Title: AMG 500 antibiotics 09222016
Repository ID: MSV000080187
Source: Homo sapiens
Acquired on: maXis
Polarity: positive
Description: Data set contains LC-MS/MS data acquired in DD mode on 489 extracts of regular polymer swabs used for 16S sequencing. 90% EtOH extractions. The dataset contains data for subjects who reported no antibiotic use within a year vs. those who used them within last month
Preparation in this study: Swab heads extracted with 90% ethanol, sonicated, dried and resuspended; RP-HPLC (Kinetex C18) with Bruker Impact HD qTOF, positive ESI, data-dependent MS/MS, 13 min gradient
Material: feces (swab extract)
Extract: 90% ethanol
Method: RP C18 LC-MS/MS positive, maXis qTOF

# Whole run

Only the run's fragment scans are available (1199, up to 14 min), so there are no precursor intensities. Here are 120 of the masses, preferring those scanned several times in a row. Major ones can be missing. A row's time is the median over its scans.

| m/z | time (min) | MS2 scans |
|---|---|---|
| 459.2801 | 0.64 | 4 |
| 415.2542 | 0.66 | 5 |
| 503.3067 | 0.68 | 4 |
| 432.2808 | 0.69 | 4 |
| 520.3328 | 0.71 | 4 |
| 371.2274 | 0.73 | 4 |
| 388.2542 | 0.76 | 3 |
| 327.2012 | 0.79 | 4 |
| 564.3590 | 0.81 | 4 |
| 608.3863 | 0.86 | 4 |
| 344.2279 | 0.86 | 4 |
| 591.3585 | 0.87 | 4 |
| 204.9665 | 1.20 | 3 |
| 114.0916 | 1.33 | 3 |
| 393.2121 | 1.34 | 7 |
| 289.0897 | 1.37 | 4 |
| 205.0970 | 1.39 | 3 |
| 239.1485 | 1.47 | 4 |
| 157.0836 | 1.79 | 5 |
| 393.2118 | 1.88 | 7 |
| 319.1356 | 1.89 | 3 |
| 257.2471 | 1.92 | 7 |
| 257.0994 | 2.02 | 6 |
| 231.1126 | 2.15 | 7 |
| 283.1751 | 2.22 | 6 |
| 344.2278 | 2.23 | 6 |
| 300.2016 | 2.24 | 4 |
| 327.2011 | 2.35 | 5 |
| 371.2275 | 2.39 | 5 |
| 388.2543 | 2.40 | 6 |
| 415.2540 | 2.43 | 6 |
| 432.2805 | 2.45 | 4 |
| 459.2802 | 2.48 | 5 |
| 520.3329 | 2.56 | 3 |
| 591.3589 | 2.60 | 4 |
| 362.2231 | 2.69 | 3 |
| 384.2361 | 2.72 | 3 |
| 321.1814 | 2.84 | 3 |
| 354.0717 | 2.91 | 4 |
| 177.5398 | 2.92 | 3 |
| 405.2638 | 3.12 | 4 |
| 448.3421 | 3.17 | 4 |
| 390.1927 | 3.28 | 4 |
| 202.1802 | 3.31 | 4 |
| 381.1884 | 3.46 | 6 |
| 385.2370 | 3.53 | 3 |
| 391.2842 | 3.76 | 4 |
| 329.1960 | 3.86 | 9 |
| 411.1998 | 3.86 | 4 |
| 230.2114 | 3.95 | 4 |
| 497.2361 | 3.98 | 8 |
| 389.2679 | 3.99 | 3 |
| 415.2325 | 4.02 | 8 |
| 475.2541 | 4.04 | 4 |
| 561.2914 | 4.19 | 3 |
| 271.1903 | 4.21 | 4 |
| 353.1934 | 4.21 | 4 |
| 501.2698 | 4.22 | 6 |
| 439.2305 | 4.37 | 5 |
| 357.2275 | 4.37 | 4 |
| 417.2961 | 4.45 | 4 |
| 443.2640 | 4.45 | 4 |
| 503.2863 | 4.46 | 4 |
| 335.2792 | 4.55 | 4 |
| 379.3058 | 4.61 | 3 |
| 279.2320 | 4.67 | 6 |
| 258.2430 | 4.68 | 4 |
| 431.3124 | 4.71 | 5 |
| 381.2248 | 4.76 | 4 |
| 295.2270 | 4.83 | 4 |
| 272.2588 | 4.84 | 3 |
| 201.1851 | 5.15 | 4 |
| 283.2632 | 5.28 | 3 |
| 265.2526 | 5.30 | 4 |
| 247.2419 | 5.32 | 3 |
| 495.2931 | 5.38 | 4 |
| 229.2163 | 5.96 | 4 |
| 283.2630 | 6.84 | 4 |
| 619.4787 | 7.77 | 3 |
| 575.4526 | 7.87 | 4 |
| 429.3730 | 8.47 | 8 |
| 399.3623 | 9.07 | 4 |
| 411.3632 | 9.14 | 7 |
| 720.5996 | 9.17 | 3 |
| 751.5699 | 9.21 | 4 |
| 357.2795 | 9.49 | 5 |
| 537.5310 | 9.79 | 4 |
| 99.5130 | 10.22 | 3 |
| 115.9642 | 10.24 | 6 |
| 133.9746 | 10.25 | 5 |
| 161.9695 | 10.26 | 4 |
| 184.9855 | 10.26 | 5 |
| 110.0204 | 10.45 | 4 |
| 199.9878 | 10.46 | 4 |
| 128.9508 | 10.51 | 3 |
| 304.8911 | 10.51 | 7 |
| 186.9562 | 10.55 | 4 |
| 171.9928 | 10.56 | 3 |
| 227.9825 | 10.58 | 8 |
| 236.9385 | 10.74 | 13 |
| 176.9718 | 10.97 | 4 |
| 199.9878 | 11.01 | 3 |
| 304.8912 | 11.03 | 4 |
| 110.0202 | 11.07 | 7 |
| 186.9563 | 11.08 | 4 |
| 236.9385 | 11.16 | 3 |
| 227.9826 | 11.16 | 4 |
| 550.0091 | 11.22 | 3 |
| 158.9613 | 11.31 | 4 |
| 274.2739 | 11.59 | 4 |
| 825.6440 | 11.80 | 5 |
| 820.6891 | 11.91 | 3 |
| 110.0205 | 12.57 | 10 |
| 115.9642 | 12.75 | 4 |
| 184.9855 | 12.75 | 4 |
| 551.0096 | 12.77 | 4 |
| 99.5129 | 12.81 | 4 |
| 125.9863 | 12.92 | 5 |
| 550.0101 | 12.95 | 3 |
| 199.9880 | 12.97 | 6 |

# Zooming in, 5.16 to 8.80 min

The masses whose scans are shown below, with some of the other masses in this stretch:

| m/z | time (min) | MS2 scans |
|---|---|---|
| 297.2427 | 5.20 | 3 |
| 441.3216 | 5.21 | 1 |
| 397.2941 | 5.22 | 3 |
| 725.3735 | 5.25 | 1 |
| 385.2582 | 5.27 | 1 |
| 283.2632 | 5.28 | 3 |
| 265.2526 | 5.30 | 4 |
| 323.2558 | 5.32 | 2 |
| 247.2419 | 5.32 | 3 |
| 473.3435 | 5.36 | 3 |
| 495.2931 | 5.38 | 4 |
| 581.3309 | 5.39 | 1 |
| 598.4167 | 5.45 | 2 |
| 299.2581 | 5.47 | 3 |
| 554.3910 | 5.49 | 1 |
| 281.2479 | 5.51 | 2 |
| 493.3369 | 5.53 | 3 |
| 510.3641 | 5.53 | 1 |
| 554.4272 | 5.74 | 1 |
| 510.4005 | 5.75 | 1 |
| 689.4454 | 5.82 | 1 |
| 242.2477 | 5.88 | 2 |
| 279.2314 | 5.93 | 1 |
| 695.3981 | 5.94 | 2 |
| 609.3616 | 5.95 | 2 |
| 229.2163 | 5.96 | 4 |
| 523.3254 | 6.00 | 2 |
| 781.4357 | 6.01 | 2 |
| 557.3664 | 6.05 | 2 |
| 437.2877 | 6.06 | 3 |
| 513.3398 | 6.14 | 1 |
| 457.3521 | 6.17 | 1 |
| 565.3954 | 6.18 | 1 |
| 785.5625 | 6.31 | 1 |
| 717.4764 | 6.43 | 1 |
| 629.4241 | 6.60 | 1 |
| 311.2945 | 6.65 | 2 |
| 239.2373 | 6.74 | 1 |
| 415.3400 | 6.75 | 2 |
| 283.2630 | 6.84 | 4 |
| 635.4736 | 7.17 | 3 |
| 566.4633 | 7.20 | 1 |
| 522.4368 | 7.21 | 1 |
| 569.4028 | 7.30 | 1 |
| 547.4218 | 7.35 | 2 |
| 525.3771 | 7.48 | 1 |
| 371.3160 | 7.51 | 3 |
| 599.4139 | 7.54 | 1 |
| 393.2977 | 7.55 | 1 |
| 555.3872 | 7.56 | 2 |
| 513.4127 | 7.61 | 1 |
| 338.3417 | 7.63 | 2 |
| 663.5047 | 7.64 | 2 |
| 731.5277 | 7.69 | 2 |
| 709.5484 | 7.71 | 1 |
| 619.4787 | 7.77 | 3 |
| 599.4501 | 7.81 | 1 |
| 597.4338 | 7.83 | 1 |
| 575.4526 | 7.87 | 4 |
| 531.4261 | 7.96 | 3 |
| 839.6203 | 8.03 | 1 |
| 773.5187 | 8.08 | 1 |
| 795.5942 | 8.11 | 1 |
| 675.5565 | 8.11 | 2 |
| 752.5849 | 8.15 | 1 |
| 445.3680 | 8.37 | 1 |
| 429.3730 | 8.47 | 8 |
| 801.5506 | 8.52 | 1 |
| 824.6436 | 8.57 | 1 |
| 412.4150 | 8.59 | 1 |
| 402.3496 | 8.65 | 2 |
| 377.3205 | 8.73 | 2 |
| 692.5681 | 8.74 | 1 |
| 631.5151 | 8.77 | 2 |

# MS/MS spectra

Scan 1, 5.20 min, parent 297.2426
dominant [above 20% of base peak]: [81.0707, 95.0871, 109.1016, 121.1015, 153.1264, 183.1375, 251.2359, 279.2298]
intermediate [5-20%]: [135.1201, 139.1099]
Likely formula C18H32O3 ([M+H]+, ion C18H33O3+).

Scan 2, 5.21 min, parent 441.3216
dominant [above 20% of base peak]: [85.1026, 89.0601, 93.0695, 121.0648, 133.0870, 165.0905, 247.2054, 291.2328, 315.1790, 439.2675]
Likely formula C25H44O6 ([M+H]+, ion C25H45O6+). Estimated probability 0.89. Likely class: Benzene and substituted derivatives. This scan alone may not settle the call.
Possible structures for C25H44O6 [M+H]+ (probability):
- CCCCCCC(C)(C)c1ccc(OCCOCCOCCOCCOCCO)cc1: 19%
- CCCCCCCCCc1ccc(OCCOCCOCCOCCOCCO)cc1: 18%
- not listed: 63%
Assigned peaks:
- 315.1790 C16H27O6+
- 291.2328 C19H31O2+
- 247.2054 C17H27O+
- 165.0905 C10H13O2+
- 121.0648 C8H9O+
- 93.0695 C7H9+

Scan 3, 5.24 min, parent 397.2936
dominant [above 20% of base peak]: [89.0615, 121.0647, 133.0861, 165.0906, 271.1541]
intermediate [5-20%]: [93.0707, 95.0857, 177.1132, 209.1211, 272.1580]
Likely formula C23H40O5 ([M+H]+, ion C23H41O5+). Estimated probability 0.95.
Possible structures for C23H40O5 [M+H]+ (probability):
- CCCCCCC(C)(C)c1ccc(OCCOCCOCCOCCO)cc1: 25%
- nonoxynol 4, CCCCCCCCCc1ccc(OCCOCCOCCOCCO)cc1: 19%
- not listed: 56%
Assigned peaks:
- 271.1541 C14H23O5+
- 165.0906 C10H13O2+
- 121.0647 C8H9O+
- 95.0857 C7H11+
- 93.0707 C7H9+

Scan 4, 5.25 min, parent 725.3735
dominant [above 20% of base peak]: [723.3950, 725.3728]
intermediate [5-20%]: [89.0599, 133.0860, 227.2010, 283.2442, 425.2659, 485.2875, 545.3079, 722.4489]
Small ions: 133.0860 C6H13O3+, 89.0599 C4H9O2+. Commonly read as 133.0860 (polyethylene glycol unit), 89.0599 (polyethylene glycol unit), though other structures fit. No confident formula. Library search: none.

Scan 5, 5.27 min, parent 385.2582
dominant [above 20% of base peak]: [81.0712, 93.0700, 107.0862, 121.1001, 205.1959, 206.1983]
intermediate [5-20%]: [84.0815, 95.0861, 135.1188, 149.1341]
Mass differences fit C6H12O6 to 205.1959. Small ions: 93.0700 C7H9+. No confident formula. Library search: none.

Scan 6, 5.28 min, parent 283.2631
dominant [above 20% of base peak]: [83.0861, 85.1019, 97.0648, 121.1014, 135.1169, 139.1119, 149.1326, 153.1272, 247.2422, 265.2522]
Composition C18H35O2+; not identified further. Estimated probability 1.00.
Assigned peaks:
- 265.2522 C18H33O+ loss of H2O
- 247.2422 C18H31+ loss of 2 H2O
- 153.1272 C10H17O+
- 149.1326 C11H17+
- 139.1119 C9H15O+
- 135.1169 C10H15+
- 121.1014 C9H13+
- 97.0648 C6H9O+
- 85.1019 C6H13+
- 83.0861 C6H11+

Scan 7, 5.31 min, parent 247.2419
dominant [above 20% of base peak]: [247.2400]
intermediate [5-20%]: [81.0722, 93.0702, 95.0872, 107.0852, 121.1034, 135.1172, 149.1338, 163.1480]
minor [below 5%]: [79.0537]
Small ions: 163.1480 C12H19+, 135.1172 C10H15+, 107.0852 C8H11+, 93.0702 C7H9+, 79.0537 C6H7+. No confident formula. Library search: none.

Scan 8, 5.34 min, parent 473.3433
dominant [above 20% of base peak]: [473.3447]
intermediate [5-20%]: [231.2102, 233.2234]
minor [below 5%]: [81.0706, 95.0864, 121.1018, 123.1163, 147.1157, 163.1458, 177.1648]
Small ions: 123.1163 C9H15+. No confident formula. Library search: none.

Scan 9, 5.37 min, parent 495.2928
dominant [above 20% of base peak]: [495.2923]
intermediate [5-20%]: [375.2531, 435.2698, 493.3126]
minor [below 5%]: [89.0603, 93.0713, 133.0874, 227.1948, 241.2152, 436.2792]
Tentative composition C25H44NaO8+.

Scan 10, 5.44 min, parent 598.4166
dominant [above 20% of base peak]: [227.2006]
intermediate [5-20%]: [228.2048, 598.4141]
[M+NH4]+ of C29H56O11; a weak lead is CCCCCCCCCCCC(=O)OCCOCCOCCOCCOCCOCCOCCOCCC(=O)O or something close to it. Estimated probability 0.52.
Possible structures for C29H56O11 [M+NH4]+ (probability):
- CCCCCCCCCCCC(=O)OCCOCCOCCOCCOCCOCCOCCOCCC(=O)O: 45%
- CCCCCCCCCCCC(=O)OCCOCCOCCOCCOCCOCCOCCOCC(=O)OC: 11%
- not listed: 44%
Assigned peaks:
- 598.4141 C29H60NO11+ (precursor)
- 227.2006 C14H27O2+

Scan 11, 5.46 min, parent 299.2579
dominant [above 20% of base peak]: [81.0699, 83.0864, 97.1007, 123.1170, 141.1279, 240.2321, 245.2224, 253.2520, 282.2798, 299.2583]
Likely formula C18H34O3 ([M+H]+, ion C18H35O3+). Estimated probability 0.91.
Possible structures for C18H34O3 [M+H]+ (probability):
- FA 18:1+1O, CCCCCCCCC1OC1CCCCCCCC(=O)O: 8%
- 10-Oxooctadecanoic acid, CCCCCCCCC(=O)CCCCCCCCC(=O)O: 5%
- not listed: 87%
Assigned peaks:
- 299.2583 C18H35O3+ (precursor)
- 253.2520 C17H33O+ loss of CH2O2
- 141.1279 C9H17O+
- 123.1170 C9H15+
- 97.1007 C7H13+
- 83.0864 C6H11+
- 81.0699 C6H9+

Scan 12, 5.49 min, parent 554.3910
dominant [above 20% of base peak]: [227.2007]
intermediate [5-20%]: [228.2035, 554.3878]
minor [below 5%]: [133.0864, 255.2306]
Likely formula C27H52O10 ([M+NH4]+, ion C27H56NO10+). Estimated probability 0.79.
Assigned peaks:
- 554.3878 C27H56NO10+ (precursor)
- 227.2007 C14H27O2+
- 133.0864 C6H13O3+

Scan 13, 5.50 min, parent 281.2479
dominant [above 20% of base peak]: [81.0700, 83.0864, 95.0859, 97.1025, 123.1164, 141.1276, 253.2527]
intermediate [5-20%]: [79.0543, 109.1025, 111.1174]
Appears at about the same time as scan 11, and the two masses fit one molecule, C18H34O3, as [M+H]+ there and [M+H-H2O]+ here. The ion is then C18H33O2+.
Assigned peaks:
- 253.2527 C17H33O+ loss of CO
- 141.1276 C9H17O+
- 123.1164 C9H15+
- 111.1174 C8H15+
- 95.0859 C7H11+
- 83.0864 C6H11+
- 81.0700 C6H9+
- 79.0543 C6H7+

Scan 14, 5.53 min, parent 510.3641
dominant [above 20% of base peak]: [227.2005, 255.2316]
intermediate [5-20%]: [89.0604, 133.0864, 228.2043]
Tentative composition C25H52NO9+. Estimated probability 0.66.
Possible structures for C25H48O9 [M+NH4]+ (probability):
- CCCCCCCCCCCC(=O)OCCOCCOCCOCCOCCOCC(=O)OC: 42%
- CCCCCCCCCCCC(=O)OCCOCCOCCOCCOCCOCCC(=O)O: 12%
- not listed: 46%
Assigned peaks:
- 255.2316 C16H31O2+
- 227.2005 C14H27O2+
- 133.0864 C6H13O3+
- 89.0604 C4H9O2+

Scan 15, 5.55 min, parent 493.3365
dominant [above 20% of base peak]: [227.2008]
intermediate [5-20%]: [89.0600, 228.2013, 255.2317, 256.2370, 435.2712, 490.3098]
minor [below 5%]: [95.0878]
Likely formula C25H48O9 ([M+H]+, ion C25H49O9+). Estimated probability 0.85.
Possible structures for C25H48O9 [M+H]+ (probability):
- CCCCCCCCCCCC(=O)OCCOCCOCCOCCOCCOCCC(=O)O: 34%
- CCCCCCCCCCCC(=O)OCCOCCOCCOCCOCCOCC(=O)OC: 15%
- not listed: 51%
Assigned peaks:
- 255.2317 C16H31O2+
- 227.2008 C14H27O2+
- 89.0600 C4H9O2+

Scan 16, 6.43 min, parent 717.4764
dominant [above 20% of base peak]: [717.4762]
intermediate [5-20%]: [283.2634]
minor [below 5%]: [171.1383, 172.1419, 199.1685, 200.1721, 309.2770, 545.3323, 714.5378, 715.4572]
Composition C36H70NaO12+; not identified further. This scan alone may not settle the call.

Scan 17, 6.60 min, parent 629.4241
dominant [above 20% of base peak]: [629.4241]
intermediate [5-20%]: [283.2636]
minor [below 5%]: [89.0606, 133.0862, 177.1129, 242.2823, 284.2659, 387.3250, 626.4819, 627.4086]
Likely formula C32H62O10 ([M+Na]+, ion C32H62NaO10+). Estimated probability 0.94. Likely class: Fatty Acyls.
Possible structures for C32H62O10 [M+Na]+ (probability):
- CCCCCCCCCC(=O)OCCOCCOCCOCCOCCOCCOCCOC(=O)CCCCCCC: 49%
- CCCCCCCCCC(=O)OCCOCCOCCOCCOCCOCCOCCOC(=O)C(CC)CCCC: 21%
- not listed: 30%
Assigned peaks:
- 629.4241 C32H62NaO10+ (precursor)
- 283.2636 C18H35O2+
- 177.1129 C8H17O4+
- 133.0862 C6H13O3+
- 89.0606 C4H9O2+

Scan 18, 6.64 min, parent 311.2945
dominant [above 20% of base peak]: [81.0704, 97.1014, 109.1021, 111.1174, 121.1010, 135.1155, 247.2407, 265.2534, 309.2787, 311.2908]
Composition C20H39O2+; not identified further. Estimated probability 1.00.
Assigned peaks:
- 311.2908 C20H39O2+ (precursor)
- 265.2534 C18H33O+ loss of C2H6O
- 121.1010 C9H13+
- 111.1174 C8H15+
- 109.1021 C8H13+
- 97.1014 C7H13+
- 81.0704 C6H9+

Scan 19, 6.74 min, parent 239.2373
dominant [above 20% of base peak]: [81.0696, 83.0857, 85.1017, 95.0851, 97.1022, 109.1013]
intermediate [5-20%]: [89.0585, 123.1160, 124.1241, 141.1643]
Composition C16H31O+; not identified further. Estimated probability 1.00.
Assigned peaks:
- 141.1643 C10H21+ loss of C6H10O
- 123.1160 C9H15+
- 109.1013 C8H13+
- 95.0851 C7H11+
- 85.1017 C6H13+
- 83.0857 C6H11+
- 81.0696 C6H9+

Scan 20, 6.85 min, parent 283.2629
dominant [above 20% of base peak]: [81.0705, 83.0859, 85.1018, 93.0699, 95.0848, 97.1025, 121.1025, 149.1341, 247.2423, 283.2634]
Composition C18H35O2+; not identified further. Estimated probability 1.00.
Assigned peaks:
- 283.2634 C18H35O2+ (precursor)
- 247.2423 C18H31+ loss of 2 H2O
- 95.0848 C7H11+
- 93.0699 C7H9+
- 85.1018 C6H13+
- 83.0859 C6H11+
- 81.0705 C6H9+

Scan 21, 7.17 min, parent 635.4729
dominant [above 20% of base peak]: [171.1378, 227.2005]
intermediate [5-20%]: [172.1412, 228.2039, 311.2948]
[M+H]+ of C34H66O10; a weak lead is CCCCCCCCCCCC(=O)OCCOCCOCCOCCOCCOCCOCCOC(=O)CCCCCCC or something close to it. Estimated probability 0.69.
Assigned peaks:
- 311.2948 C20H39O2+
- 227.2005 C14H27O2+
- 171.1378 C10H19O2+

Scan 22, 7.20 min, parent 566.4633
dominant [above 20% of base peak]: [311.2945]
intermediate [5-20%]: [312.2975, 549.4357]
Likely CCCCCCCCCCCCCCCCCC(=O)OCCOCCOCCOCCOCCOCCO or a close isomer (C30H60O8, [M+NH4]+). Estimated probability 0.72.
Assigned peaks:
- 549.4357 C30H61O8+ loss of NH3
- 311.2945 C20H39O2+

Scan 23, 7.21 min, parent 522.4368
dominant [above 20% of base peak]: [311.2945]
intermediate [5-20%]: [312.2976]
Composition C28H60NO7+; not identified further. Some main peaks are unassigned, so the spectrum may be mixed.

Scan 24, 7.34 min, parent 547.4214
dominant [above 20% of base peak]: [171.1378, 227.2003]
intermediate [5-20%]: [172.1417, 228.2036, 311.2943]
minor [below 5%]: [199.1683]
[M+H]+ of C30H58O8; a weak lead is CCCCCCCCCCCC(=O)OCCOCCOCCOCCOCCOC(=O)CCCCCCC or something close to it. Estimated probability 0.70.
Assigned peaks:
- 311.2943 C20H39O2+
- 227.2003 C14H27O2+
- 199.1683 C12H23O2+
- 171.1378 C10H19O2+

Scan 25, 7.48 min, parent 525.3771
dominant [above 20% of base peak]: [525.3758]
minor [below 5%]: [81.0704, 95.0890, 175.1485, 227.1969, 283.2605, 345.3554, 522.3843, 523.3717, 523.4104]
Small ions: 81.0704 C6H9+. No confident formula. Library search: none.

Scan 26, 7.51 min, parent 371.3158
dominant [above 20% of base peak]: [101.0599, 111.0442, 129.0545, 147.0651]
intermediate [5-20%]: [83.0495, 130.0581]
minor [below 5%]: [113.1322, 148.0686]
Formula C22H42O4, ion [M+H]+. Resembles Di(2-ethylhexyl) adipate (CCCCC(CC)COC(=O)CCCCC(=O)OCC(CC)CCCC) but not peak for peak; possibly an isomer.
Assigned peaks:
- 147.0651 C6H11O4+
- 129.0545 C6H9O3+
- 111.0442 C6H7O2+
- 101.0599 C5H9O2+

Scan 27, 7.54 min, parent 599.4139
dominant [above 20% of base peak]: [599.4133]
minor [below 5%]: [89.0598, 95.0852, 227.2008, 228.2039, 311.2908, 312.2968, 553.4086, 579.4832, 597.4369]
Tentative composition C33H59O9+. This scan alone may not settle the call. Estimated probability 0.77.
Possible structures (probability):
- CCCCCCCCCCCC(=O)OCCOCCOCCOCCOCCOCCOCCOCc1ccccc1 as [M+H]+: 12%
- Nonoxynol-9, CCCCCCCCCc1ccc(OCCOCCOCCOCCOCCOCCOCCOCCOCCO)cc1 as [M+H-H2O]+: 4%
- not listed: 84%
Assigned peaks:
- 599.4133 C33H59O9+ (precursor)
- 553.4086 C32H57O7+ loss of CH2O2
- 227.2008 C14H27O2+
- 95.0852 C7H11+

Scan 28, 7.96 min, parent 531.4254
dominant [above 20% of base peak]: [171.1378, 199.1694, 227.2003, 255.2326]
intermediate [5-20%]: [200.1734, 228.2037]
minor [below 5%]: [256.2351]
Tentative composition C30H59O7+. Estimated probability 0.59.
Possible structures for C30H58O7 [M+H]+ (probability):
- CCCCCCCCCCCC(=O)OCCOCCOCCOCCOC(=O)CCCCCCCCC: 48%
- not listed: 52%
Assigned peaks:
- 255.2326 C16H31O2+
- 227.2003 C14H27O2+
- 199.1694 C12H23O2+
- 171.1378 C10H19O2+

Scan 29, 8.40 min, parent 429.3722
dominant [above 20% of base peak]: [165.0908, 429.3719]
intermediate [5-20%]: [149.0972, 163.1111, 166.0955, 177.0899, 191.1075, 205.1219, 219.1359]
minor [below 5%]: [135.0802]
Composition C29H49O2+; not identified further. Estimated probability 0.98.
Possible structures for C29H48O2 [M+H]+ (probability):
- Cc1c(C)c2c(c(C)c1O)CCC(C)(C=CCC(C)CCCC(C)CCCC(C)C)O2: 26%
- not listed: 74%
Assigned peaks:
- 429.3719 C29H49O2+ (precursor)
- 205.1219 C13H17O2+
- 191.1075 C12H15O2+
- 165.0908 C10H13O2+
- 163.1111 C11H15O+
- 135.0802 C9H11O+

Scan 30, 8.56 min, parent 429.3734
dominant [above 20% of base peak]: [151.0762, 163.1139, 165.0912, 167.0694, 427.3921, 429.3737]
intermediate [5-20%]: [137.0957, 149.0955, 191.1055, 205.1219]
Tentative composition C29H49O2+.

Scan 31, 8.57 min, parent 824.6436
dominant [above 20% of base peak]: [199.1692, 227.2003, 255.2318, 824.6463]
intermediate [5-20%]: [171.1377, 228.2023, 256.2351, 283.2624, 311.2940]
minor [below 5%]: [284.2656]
Likely formula C44H86O12 ([M+NH4]+, ion C44H90NO12+). Estimated probability 0.95. Likely class: Glycerolipids.
Possible structures for C44H86O12 [M+NH4]+ (probability):
- CCCCCCCCCCCCCC(=O)OCCOCCOCCOCCOCCOCCOCCOCCOCCOC(=O)CCCCCCCCCCC (in silico): 21%
- not listed: 79%
Assigned peaks:
- 824.6463 C44H90NO12+ (precursor)
- 311.2940 C20H39O2+
- 283.2624 C18H35O2+
- 255.2318 C16H31O2+
- 227.2003 C14H27O2+
- 199.1692 C12H23O2+
- 171.1377 C10H19O2+

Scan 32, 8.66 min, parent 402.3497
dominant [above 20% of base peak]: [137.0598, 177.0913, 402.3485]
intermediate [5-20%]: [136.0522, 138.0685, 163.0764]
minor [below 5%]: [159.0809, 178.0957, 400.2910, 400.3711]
Small ions: 137.0598 C8H9O2+. Tentative formulas, best first: C23H49NO2P+ 0.12. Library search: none.

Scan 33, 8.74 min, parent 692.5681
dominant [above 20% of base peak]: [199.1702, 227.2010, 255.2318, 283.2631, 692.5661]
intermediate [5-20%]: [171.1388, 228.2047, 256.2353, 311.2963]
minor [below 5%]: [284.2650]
Likely formula C38H74O9 ([M+NH4]+, ion C38H78NO9+). Estimated probability 0.92.
Possible structures for C38H74O9 [M+NH4]+ (probability):
- CCCCCCCCCCCCCC(=O)OCCOCCOCCOCCOCCOCCOC(=O)CCCCCCCCCCC (in silico): 22%
- not listed: 78%
Assigned peaks:
- 692.5661 C38H78NO9+ (precursor)
- 283.2631 C18H35O2+
- 255.2318 C16H31O2+
- 227.2010 C14H27O2+
- 199.1702 C12H23O2+
- 171.1388 C10H19O2+

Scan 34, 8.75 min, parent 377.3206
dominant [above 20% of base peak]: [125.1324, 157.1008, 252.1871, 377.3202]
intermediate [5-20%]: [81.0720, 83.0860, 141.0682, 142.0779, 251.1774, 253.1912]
Composition C28H41+; not identified further. Estimated probability 0.97. Likely class: Steroids and steroid derivatives. This scan alone may not settle the call.
Assigned peaks:
- 377.3202 C28H41+ (precursor)
- 252.1871 C19H24+•
- 157.1008 C12H13+
- 142.0779 C11H10+•
- 125.1324 C9H17+
- 83.0860 C6H11+

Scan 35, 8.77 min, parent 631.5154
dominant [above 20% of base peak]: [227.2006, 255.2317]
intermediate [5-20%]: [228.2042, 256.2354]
Tentative formulas, best first: C36H71O8+ 0.24. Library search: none.

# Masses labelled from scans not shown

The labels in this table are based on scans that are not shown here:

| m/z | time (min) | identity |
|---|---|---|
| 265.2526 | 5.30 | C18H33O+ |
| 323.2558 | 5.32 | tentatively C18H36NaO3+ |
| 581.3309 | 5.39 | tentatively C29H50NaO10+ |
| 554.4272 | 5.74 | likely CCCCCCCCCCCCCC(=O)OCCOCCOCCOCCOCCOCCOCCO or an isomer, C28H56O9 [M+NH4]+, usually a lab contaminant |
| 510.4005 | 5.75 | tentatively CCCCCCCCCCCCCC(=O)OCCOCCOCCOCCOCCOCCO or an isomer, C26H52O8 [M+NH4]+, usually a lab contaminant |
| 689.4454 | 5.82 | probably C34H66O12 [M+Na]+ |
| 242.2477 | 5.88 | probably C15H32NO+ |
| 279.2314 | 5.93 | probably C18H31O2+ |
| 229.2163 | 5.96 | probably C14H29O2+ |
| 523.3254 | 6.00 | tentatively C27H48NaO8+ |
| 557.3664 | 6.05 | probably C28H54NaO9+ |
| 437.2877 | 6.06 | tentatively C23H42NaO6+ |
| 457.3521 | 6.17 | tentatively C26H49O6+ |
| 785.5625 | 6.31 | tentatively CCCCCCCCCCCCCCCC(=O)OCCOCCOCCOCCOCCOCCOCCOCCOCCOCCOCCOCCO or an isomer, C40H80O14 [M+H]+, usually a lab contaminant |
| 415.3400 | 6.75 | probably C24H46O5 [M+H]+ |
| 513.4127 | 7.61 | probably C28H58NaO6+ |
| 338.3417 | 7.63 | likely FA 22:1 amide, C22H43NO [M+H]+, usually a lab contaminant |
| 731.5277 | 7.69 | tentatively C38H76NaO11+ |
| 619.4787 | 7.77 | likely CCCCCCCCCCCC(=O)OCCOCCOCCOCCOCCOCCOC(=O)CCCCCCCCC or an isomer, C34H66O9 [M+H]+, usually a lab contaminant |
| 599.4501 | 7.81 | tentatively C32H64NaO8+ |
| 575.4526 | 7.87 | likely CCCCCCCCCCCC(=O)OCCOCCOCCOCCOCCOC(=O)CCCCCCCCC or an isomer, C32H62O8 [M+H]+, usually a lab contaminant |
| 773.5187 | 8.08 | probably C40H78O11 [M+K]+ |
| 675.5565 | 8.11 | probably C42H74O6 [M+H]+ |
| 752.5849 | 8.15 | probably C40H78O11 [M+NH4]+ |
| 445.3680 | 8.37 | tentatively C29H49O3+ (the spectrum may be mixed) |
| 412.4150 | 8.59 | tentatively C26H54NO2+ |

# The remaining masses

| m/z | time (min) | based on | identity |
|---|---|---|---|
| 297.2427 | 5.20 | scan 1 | probably C18H32O3 [M+H]+ |
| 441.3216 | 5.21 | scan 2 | probably C25H44O6 [M+H]+ |
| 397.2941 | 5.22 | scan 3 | probably C23H40O5 [M+H]+ |
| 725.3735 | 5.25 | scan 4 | unknown |
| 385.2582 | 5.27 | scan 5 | unknown |
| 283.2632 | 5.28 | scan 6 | C18H35O2+ |
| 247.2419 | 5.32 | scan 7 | unknown |
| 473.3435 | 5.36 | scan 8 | unknown |
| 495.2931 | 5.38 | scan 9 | tentatively C25H44NaO8+ |
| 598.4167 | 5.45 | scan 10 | tentatively CCCCCCCCCCCC(=O)OCCOCCOCCOCCOCCOCCOCCOCCC(=O)O or an isomer, C29H56O11 [M+NH4]+, usually a lab contaminant |
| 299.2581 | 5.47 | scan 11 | probably C18H34O3 [M+H]+ |
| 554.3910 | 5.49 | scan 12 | probably C27H52O10 [M+NH4]+ |
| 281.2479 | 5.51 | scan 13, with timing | probably [M+H-H2O]+ of the molecule that gives 299.2581 (C18H34O3) |
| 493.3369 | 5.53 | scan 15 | probably C25H48O9 [M+H]+ |
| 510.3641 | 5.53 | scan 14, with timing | probably [M+NH4]+ of the molecule that gives 493.3369 (C25H48O9) |
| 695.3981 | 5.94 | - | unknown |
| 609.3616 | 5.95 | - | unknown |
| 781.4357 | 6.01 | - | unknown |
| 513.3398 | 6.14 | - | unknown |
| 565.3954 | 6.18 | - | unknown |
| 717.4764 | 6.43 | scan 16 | probably C36H70NaO12+ |
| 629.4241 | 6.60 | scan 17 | probably C32H62O10 [M+Na]+ |
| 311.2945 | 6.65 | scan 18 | C20H39O2+ |
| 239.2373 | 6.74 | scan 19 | C16H31O+ |
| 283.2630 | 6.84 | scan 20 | C18H35O2+ |
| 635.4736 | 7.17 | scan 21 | tentatively CCCCCCCCCCCC(=O)OCCOCCOCCOCCOCCOCCOCCOC(=O)CCCCCCC or an isomer, C34H66O10 [M+H]+, usually a lab contaminant |
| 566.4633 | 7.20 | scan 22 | likely CCCCCCCCCCCCCCCCCC(=O)OCCOCCOCCOCCOCCOCCO or an isomer, C30H60O8 [M+NH4]+, usually a lab contaminant |
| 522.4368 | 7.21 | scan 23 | probably C28H60NO7+ (the spectrum may be mixed) |
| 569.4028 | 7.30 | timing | probably [M+Na]+ of the molecule that gives 547.4218 (tentatively CCCCCCCCCCCC(=O)OCCOCCOCCOCCOCCOC(=O)CCCCCCC or an isomer), usually a lab contaminant |
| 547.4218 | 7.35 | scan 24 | tentatively CCCCCCCCCCCC(=O)OCCOCCOCCOCCOCCOC(=O)CCCCCCC or an isomer, C30H58O8 [M+H]+, usually a lab contaminant |
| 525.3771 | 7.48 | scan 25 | unknown |
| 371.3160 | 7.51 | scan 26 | tentatively Di(2-ethylhexyl) adipate or an isomer, C22H42O4 [M+H]+, usually a lab contaminant |
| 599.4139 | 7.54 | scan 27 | tentatively C33H59O9+ |
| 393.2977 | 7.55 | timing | probably [M+Na]+ of the molecule that gives 371.3160 (tentatively Di(2-ethylhexyl) adipate or an isomer), usually a lab contaminant |
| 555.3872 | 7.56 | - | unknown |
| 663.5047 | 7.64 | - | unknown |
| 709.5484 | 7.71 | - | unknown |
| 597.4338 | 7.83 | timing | probably [M+Na]+ of the molecule that gives 575.4526 (C32H62O8), usually a lab contaminant |
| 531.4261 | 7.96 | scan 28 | tentatively C30H59O7+ |
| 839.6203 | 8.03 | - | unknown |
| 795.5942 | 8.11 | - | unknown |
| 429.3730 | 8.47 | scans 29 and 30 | C29H49O2+ |
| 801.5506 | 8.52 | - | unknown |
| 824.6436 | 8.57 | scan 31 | probably C44H86O12 [M+NH4]+ |
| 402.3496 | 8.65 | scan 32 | unknown |
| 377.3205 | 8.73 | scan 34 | probably C28H41+ |
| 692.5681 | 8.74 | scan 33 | probably C38H74O9 [M+NH4]+ |
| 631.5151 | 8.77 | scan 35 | unknown |

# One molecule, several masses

- At 5.47 min, 2 masses probably come from one molecule, C18H34O3: 299.2581 [M+H]+ and 281.2479 [M+H-H2O]+.
- At 5.53 min, 2 masses probably come from one molecule, C25H48O9: 493.3369 [M+H]+ and 510.3641 [M+NH4]+.
- At 7.35 min, 2 masses probably come from one molecule, tentatively CCCCCCCCCCCC(=O)OCCOCCOCCOCCOCCOC(=O)CCCCCCC or an isomer (C30H58O8), usually a lab contaminant: 547.4218 [M+H]+ and 569.4028 [M+Na]+.
- At 7.51 min, 2 masses probably come from one molecule, tentatively Di(2-ethylhexyl) adipate or an isomer (C22H42O4), usually a lab contaminant: 371.3160 [M+H]+ and 393.2977 [M+Na]+.
- At 7.87 min, 2 masses probably come from one molecule, likely CCCCCCCCCCCC(=O)OCCOCCOCCOCCOCCOC(=O)CCCCCCCCC or an isomer (C32H62O8), usually a lab contaminant: 575.4526 [M+H]+ and 597.4338 [M+Na]+.